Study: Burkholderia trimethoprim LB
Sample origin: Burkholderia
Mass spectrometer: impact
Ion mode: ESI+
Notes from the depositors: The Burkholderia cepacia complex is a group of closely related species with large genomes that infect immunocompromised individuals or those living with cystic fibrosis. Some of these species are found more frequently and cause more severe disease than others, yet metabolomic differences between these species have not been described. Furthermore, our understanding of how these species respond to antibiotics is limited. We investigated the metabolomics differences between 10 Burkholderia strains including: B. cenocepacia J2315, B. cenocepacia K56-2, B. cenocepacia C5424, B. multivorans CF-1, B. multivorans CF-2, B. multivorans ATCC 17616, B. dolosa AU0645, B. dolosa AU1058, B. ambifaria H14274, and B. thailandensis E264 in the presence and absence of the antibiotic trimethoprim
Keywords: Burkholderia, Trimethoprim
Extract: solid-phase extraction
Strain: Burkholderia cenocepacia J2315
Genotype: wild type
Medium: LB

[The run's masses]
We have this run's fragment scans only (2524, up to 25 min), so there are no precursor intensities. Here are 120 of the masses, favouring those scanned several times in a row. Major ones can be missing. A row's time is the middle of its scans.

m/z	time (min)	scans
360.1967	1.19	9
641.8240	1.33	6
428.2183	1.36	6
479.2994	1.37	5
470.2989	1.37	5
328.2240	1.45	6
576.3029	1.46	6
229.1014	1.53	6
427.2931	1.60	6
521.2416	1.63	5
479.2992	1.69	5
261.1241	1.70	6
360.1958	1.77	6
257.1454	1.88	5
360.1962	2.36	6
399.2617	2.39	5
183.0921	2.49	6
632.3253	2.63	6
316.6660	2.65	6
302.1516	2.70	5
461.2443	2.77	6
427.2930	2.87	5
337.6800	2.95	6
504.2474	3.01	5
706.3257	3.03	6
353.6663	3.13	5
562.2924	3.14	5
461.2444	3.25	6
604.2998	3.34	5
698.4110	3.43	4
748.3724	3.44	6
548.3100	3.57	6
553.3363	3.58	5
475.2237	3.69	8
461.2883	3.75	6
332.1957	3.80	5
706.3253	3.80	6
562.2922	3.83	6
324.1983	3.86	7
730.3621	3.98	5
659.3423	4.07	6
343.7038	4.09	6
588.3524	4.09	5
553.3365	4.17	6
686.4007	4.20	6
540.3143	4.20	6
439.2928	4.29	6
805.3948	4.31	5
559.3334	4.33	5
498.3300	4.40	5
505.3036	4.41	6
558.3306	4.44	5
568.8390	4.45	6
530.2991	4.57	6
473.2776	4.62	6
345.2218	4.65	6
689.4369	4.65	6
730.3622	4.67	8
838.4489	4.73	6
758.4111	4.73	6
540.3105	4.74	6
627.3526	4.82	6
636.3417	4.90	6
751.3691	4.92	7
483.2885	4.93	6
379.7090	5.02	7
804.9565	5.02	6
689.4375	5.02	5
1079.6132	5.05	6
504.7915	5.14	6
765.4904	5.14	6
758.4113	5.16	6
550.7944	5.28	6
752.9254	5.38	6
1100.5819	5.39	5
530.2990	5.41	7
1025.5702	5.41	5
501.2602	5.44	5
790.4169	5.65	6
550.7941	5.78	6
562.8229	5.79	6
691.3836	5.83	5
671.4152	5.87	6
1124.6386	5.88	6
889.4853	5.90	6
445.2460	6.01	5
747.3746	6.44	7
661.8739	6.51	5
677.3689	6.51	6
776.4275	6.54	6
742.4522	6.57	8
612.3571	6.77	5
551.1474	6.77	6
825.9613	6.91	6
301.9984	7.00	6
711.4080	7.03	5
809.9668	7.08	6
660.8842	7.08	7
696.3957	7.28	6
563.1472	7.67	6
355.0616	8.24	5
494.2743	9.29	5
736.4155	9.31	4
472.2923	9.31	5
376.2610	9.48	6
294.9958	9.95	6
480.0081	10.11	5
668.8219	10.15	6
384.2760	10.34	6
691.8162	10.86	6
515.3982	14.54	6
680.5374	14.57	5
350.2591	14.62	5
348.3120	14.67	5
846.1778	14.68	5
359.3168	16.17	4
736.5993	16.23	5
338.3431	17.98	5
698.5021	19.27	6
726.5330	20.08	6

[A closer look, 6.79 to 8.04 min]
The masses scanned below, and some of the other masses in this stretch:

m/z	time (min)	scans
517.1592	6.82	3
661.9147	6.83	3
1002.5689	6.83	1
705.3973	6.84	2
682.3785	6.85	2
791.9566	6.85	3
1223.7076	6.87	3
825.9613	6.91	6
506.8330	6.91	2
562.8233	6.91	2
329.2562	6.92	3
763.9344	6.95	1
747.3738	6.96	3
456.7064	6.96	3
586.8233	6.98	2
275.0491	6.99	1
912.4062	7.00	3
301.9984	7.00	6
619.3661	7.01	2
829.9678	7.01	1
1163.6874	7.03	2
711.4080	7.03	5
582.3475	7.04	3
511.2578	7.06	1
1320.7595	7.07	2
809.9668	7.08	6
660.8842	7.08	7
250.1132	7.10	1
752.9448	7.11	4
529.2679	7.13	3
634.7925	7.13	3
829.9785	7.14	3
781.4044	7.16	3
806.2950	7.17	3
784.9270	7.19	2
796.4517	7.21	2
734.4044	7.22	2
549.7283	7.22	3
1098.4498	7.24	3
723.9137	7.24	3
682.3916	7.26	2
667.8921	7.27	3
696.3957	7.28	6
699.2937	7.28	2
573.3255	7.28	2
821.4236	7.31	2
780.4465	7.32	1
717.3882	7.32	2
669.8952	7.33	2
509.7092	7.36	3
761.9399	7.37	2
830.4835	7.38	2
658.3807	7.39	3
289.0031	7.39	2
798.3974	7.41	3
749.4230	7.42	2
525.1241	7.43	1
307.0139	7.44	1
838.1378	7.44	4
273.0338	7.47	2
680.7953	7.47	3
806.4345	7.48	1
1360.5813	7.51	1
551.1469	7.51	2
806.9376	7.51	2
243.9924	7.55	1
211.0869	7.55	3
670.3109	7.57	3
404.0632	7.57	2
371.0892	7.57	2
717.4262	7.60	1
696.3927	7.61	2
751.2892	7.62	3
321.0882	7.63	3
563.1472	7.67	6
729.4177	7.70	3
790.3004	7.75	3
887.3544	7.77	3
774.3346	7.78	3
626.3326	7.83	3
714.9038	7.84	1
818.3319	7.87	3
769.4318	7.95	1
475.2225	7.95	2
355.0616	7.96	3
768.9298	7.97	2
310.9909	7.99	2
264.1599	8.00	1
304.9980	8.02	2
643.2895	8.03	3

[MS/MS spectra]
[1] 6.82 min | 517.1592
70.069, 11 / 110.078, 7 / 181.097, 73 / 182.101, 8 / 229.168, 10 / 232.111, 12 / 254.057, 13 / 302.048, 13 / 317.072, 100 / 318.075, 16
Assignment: Best ion formula, uncertain: C24H29N4O5S2+. A better scan would help confirm this. Confidence 0.75.
Assigned peaks:
- 302.048: C13H10N4O3S+•
- 254.057: C13H8N3O3+
- 232.111: C9H18N3O2S+
- 181.097: C9H13N2O2+

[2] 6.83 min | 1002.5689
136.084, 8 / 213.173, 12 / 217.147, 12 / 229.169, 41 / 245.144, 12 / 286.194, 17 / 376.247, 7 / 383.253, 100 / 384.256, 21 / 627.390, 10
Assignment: C52H76N9O11+; most likely C52H75N9O11 as [M+H]+. No structure assigned. A better scan would help confirm this. Confidence 0.82.
Assigned peaks:
- 383.253: C16H31N8O3+
- 376.247: C18H30N7O2+
- 286.194: C19H26O2+•
- 217.147: C14H19NO+•

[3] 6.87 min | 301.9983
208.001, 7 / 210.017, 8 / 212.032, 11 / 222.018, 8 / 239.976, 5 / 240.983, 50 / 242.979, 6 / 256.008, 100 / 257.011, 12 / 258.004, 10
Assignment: Ion formula C11H12NO3S3+; adduct and structure open. A better scan would help confirm this.

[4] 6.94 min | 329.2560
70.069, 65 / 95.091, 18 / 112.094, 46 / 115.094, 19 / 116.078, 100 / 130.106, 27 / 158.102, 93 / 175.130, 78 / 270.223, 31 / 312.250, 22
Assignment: Ion formula C16H33N4O3+; adduct and structure open. A better scan would help confirm this.

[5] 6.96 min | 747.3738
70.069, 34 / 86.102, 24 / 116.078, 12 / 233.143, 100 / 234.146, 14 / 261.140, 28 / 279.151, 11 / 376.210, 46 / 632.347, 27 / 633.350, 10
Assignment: Ion formula C39H51N6O9+; adduct and structure open. A better scan would help confirm this.

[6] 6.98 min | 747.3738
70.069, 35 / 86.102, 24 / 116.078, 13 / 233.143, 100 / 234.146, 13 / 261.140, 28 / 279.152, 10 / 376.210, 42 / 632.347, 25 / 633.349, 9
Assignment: Ion formula C39H51N6O9+; adduct and structure open. A better scan would help confirm this.

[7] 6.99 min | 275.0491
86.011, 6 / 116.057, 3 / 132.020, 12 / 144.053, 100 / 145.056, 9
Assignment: C13H11N2O3S+; most likely C13H10N2O3S as [M+H]+. No structure assigned.

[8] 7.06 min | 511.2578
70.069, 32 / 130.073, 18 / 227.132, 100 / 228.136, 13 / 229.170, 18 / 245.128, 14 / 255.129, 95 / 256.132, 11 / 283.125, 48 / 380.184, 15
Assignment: Best ion formula, uncertain: C27H35N4O6+. A better scan would help confirm this.

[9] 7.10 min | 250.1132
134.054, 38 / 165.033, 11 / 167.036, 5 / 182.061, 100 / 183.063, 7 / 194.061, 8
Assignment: Best ion formula, uncertain: C11H16N5S+. A better scan would help confirm this.

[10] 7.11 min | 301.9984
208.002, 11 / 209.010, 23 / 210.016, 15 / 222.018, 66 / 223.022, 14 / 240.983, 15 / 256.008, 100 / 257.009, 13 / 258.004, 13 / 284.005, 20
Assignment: Ion formula C11H12NO3S3+; adduct and structure open. A better scan would help confirm this.

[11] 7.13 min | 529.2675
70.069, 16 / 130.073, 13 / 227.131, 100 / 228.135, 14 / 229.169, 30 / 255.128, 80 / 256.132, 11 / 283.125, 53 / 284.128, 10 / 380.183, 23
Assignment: Best ion formula, uncertain: C27H37N4O7+. Another ion of the same compound would help confirm this. Confidence 0.84.
Assigned peaks:
- 380.183: C18H26N3O6+
- 283.125: C8H19N4O7+
- 227.131: C15H17NO+•

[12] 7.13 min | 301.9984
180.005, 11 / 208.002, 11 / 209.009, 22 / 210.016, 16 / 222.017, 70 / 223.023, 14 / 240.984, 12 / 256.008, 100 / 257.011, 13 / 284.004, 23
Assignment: Ion formula C11H12NO3S3+; adduct and structure open. A better scan would help confirm this.

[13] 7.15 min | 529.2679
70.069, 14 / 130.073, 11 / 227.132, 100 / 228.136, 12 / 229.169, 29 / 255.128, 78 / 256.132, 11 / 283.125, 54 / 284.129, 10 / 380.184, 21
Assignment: C27H37N4O7+; most likely C27H36N4O7 as [M+H]+. No structure assigned. Another ion of the same compound would help confirm this. Confidence 0.75.
Assigned peaks:
- 283.125: C8H19N4O7+
- 227.132: C15H17NO+•

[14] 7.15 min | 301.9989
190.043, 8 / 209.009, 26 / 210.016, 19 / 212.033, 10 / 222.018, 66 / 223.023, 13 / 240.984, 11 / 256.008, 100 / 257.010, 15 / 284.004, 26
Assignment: Ion formula C11H12NO3S3+; adduct and structure open. A better scan would help confirm this.

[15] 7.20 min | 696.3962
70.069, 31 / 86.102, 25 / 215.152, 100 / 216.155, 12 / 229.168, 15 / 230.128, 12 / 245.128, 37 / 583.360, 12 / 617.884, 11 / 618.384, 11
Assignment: Best ion formula, uncertain: C32H54N7O10+. A better scan would help confirm this. Confidence 0.71.
Assigned peaks:
- 245.128: C12H15N5O+•
- 230.128: C11H14N6+•

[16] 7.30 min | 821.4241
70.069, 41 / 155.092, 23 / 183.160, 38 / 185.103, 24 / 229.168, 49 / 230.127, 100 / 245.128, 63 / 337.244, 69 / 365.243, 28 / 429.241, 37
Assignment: Best ion formula, uncertain: C41H57N8O10+. A better scan would help confirm this. Confidence 0.52.
Assigned peaks:
- 365.243: C16H29N8O2+
- 245.128: C14H17N2O2+
- 185.103: C7H13N4O2+

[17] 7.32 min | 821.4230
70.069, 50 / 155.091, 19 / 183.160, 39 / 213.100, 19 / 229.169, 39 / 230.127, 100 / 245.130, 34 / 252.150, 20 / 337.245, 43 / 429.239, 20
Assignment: C41H57N8O10+; most likely C41H56N8O10 as [M+H]+. No structure assigned. A better scan would help confirm this. Confidence 0.71.
Assigned peaks:
- 429.239: C24H33N2O5+
- 337.245: C14H33N4O5+
- 252.150: C16H18N3+
- 245.130: C14H17N2O2+
- 213.100: C8H13N4O3+
- 183.160: C9H19N4+

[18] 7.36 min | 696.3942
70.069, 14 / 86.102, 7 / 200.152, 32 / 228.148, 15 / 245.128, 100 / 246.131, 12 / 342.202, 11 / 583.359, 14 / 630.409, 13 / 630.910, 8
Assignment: C32H54N7O10+; most likely C32H53N7O10 as [M+H]+. No structure assigned. A better scan would help confirm this. Confidence 0.74.
Assigned peaks:
- 200.152: C8H18N5O+

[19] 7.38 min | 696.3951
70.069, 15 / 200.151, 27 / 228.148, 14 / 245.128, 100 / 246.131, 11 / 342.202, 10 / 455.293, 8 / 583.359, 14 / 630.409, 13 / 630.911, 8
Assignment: C32H54N7O10+; most likely C32H53N7O10 as [M+H]+. No structure assigned. A better scan would help confirm this. Confidence 0.74.
Assigned peaks:
- 455.293: C27H39N2O4+
- 342.202: C14H26N6O4+•
- 245.128: C12H15N5O+•
- 200.151: C8H18N5O+

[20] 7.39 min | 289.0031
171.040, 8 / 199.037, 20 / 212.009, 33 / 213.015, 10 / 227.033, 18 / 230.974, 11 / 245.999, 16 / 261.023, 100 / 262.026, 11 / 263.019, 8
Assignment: Ion formula C11H13O3S3+; adduct and structure open. A better scan would help confirm this. Much of the strong signal is not assigned to this ion.

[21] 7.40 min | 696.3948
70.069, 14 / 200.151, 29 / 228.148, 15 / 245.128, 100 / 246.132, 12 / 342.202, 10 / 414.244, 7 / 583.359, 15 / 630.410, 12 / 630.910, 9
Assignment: C32H54N7O10+; most likely C32H53N7O10 as [M+H]+. No structure assigned. A better scan would help confirm this. Confidence 0.74.
Assigned peaks:
- 245.128: C12H15N5O+•
- 200.151: C8H18N5O+

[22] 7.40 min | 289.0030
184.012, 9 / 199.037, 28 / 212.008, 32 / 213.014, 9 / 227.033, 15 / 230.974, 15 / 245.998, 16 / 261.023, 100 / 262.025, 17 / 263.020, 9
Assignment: Ion formula C11H13O3S3+; adduct and structure open. A better scan would help confirm this. Much of the strong signal is not assigned to this ion.

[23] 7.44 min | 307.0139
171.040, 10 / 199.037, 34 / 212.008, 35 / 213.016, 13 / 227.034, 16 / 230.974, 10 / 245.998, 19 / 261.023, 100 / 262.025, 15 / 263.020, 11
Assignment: Ion formula C11H15O4S3+; adduct and structure open. A better scan would help confirm this. Much of the strong signal is not assigned to this ion.

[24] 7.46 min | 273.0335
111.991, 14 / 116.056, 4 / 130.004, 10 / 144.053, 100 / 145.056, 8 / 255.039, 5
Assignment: Ion formula C13H9N2O3S+; adduct and structure open. A better scan would help confirm this.

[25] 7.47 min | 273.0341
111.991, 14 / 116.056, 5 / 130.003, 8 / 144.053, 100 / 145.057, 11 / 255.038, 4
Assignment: Best ion formula, uncertain: C13H9N2O3S+. A better scan would help confirm this.

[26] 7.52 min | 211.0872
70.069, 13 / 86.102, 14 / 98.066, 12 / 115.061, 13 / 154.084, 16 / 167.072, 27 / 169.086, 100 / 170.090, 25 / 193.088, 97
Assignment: Ion formula C13H11N2O+; adduct and structure open. A better scan would help confirm this.

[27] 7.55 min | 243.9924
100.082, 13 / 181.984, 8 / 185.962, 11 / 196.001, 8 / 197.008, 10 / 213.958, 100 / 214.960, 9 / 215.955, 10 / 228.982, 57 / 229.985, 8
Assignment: Likely inorganic or metal-containing ion. Confidence 0.80.

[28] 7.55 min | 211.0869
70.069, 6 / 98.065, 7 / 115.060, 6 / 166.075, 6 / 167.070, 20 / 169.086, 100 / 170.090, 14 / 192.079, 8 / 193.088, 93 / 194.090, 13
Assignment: Ion formula C13H11N2O+; adduct and structure open. A better scan would help confirm this.

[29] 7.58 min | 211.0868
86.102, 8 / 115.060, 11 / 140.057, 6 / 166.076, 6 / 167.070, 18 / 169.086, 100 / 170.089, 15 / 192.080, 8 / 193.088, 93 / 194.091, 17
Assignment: Best ion formula, uncertain: C13H11N2O+. A better scan would help confirm this.

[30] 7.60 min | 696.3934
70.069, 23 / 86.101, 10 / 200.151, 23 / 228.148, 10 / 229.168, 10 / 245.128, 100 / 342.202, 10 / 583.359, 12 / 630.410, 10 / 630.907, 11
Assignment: Best ion formula, uncertain: C32H54N7O10+. A better scan would help confirm this. Confidence 0.68.
Assigned peaks:
- 342.202: C16H28N3O5+
- 245.128: C12H15N5O+•
- 200.151: C8H18N5O+

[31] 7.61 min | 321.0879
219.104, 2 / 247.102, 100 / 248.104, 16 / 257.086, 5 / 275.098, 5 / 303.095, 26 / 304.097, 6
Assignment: Ion formula C18H13N2O4+; adduct and structure open. A better scan would help confirm this.

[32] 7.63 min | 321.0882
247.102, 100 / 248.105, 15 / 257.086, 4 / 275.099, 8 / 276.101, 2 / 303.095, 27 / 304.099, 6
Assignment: Ion formula C18H13N2O4+; adduct and structure open. A better scan would help confirm this.

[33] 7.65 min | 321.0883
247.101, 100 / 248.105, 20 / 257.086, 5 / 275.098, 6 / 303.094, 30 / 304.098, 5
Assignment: Ion formula C18H13N2O4+; adduct and structure open. A better scan would help confirm this.

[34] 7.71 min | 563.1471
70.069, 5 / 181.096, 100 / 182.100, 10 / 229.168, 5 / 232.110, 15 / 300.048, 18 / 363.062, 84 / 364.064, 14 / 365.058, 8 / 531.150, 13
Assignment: Unknown.

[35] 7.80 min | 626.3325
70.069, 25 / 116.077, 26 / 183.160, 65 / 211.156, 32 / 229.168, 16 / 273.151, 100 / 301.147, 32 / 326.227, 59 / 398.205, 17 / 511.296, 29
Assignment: Ion formula C31H44N7O7+; adduct and structure open. A better scan would help confirm this.

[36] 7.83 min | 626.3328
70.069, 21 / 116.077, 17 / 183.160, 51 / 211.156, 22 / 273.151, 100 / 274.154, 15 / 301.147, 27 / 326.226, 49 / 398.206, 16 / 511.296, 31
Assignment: Best ion formula, uncertain: C31H44N7O7+. A better scan would help confirm this.

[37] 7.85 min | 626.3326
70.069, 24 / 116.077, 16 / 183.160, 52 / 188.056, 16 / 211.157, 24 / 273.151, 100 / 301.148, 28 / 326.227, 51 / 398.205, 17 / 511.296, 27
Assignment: C31H44N7O7+; most likely C31H43N7O7 as [M+H]+. No structure assigned. A better scan would help confirm this. Confidence 0.77.
Assigned peaks:
- 398.205: C17H28N5O6+
- 301.148: C7H21N6O7+
- 273.151: C20H19N+•
- 211.157: C10H19N4O+
- 183.160: C9H19N4+

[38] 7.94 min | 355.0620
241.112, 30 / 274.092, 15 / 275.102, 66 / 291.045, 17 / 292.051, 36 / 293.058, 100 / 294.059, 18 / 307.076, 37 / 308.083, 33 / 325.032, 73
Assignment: Best ion formula, uncertain: C15H19N2O2S3+. A better scan would help confirm this.

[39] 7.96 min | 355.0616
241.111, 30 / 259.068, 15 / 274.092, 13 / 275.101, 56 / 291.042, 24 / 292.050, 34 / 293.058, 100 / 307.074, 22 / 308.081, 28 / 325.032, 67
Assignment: Best ion formula, uncertain: C15H19N2O2S3+. A better scan would help confirm this.

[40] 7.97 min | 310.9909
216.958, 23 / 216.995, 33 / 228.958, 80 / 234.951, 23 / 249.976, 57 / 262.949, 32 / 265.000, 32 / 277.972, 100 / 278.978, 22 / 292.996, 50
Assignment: Likely inorganic or metal-containing ion. Confidence 0.80.

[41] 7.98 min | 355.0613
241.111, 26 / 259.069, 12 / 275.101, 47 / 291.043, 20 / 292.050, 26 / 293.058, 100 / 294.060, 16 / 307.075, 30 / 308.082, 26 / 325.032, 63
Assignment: Best ion formula, uncertain: C15H19N2O2S3+. A better scan would help confirm this.

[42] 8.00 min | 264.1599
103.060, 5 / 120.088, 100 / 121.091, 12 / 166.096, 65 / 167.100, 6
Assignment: Ion formula C15H22NO3+; adduct and structure open. A better scan would help confirm this. Much of the strong signal is not assigned to this ion.

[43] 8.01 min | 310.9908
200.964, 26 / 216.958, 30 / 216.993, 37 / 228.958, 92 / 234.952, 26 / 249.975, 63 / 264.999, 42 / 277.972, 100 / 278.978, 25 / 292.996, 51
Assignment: Likely inorganic or metal-containing ion. Confidence 0.80.

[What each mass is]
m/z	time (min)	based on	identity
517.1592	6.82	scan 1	tentatively C24H29N4O5S2+
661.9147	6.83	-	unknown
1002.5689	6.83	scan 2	probably C52H75N9O11 [M+H]+
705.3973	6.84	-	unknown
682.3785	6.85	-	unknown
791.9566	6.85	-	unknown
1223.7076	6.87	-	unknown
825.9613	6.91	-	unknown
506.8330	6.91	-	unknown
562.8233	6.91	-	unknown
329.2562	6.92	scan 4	probably C16H33N4O3+
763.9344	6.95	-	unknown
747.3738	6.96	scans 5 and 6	probably C39H51N6O9+
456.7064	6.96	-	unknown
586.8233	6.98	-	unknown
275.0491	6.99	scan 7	probably C13H10N2O3S [M+H]+
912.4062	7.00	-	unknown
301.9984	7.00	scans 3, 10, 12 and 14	probably C11H12NO3S3+
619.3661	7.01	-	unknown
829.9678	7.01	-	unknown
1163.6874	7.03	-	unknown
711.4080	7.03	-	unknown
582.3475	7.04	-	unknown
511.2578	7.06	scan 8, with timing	probably [M+H-H2O]+ of the molecule that gives 529.2679 (C27H36N4O7)
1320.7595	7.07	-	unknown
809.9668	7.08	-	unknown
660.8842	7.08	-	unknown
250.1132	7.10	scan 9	tentatively C11H16N5S+
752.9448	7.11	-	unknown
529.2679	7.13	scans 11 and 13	probably C27H36N4O7 [M+H]+
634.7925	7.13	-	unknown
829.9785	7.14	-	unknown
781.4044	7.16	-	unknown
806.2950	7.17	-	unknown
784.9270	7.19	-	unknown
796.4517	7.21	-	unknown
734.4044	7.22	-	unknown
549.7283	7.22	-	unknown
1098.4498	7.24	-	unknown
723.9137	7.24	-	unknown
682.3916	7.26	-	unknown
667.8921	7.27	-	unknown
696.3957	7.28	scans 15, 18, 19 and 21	probably C32H53N7O10 [M+H]+
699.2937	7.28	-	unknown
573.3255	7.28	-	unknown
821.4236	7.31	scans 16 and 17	probably C41H56N8O10 [M+H]+
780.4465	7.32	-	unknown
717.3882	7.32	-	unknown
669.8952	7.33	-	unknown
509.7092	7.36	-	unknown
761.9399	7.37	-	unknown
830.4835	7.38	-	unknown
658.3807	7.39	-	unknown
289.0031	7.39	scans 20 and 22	probably C11H13O3S3+ (the spectrum may be mixed)
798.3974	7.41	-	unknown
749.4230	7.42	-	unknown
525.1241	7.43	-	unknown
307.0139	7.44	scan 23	probably C11H15O4S3+ (the spectrum may be mixed)
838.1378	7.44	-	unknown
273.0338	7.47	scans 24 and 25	probably C13H9N2O3S+
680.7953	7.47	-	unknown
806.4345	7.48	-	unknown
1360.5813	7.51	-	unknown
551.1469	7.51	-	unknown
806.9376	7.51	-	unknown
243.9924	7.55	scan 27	probably an inorganic or metal-containing ion
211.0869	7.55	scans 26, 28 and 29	probably C13H11N2O+
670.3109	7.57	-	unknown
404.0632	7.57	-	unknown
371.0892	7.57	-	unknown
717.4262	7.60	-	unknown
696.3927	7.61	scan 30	tentatively C32H54N7O10+
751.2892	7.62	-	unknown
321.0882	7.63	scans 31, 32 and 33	probably C18H13N2O4+
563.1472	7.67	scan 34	unknown
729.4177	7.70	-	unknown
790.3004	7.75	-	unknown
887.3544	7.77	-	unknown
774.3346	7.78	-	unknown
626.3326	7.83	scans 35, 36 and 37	probably C31H43N7O7 [M+H]+
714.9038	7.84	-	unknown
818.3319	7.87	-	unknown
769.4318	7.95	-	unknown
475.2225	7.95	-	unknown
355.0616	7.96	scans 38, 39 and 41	tentatively C15H19N2O2S3+
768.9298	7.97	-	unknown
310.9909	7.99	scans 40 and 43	probably an inorganic or metal-containing ion
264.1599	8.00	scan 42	probably C15H22NO3+ (the spectrum may be mixed)
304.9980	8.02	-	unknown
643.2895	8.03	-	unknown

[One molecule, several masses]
- At 7.13 min, 2 masses probably come from one molecule, C27H36N4O7: 529.2679 [M+H]+ and 511.2578 [M+H-H2O]+.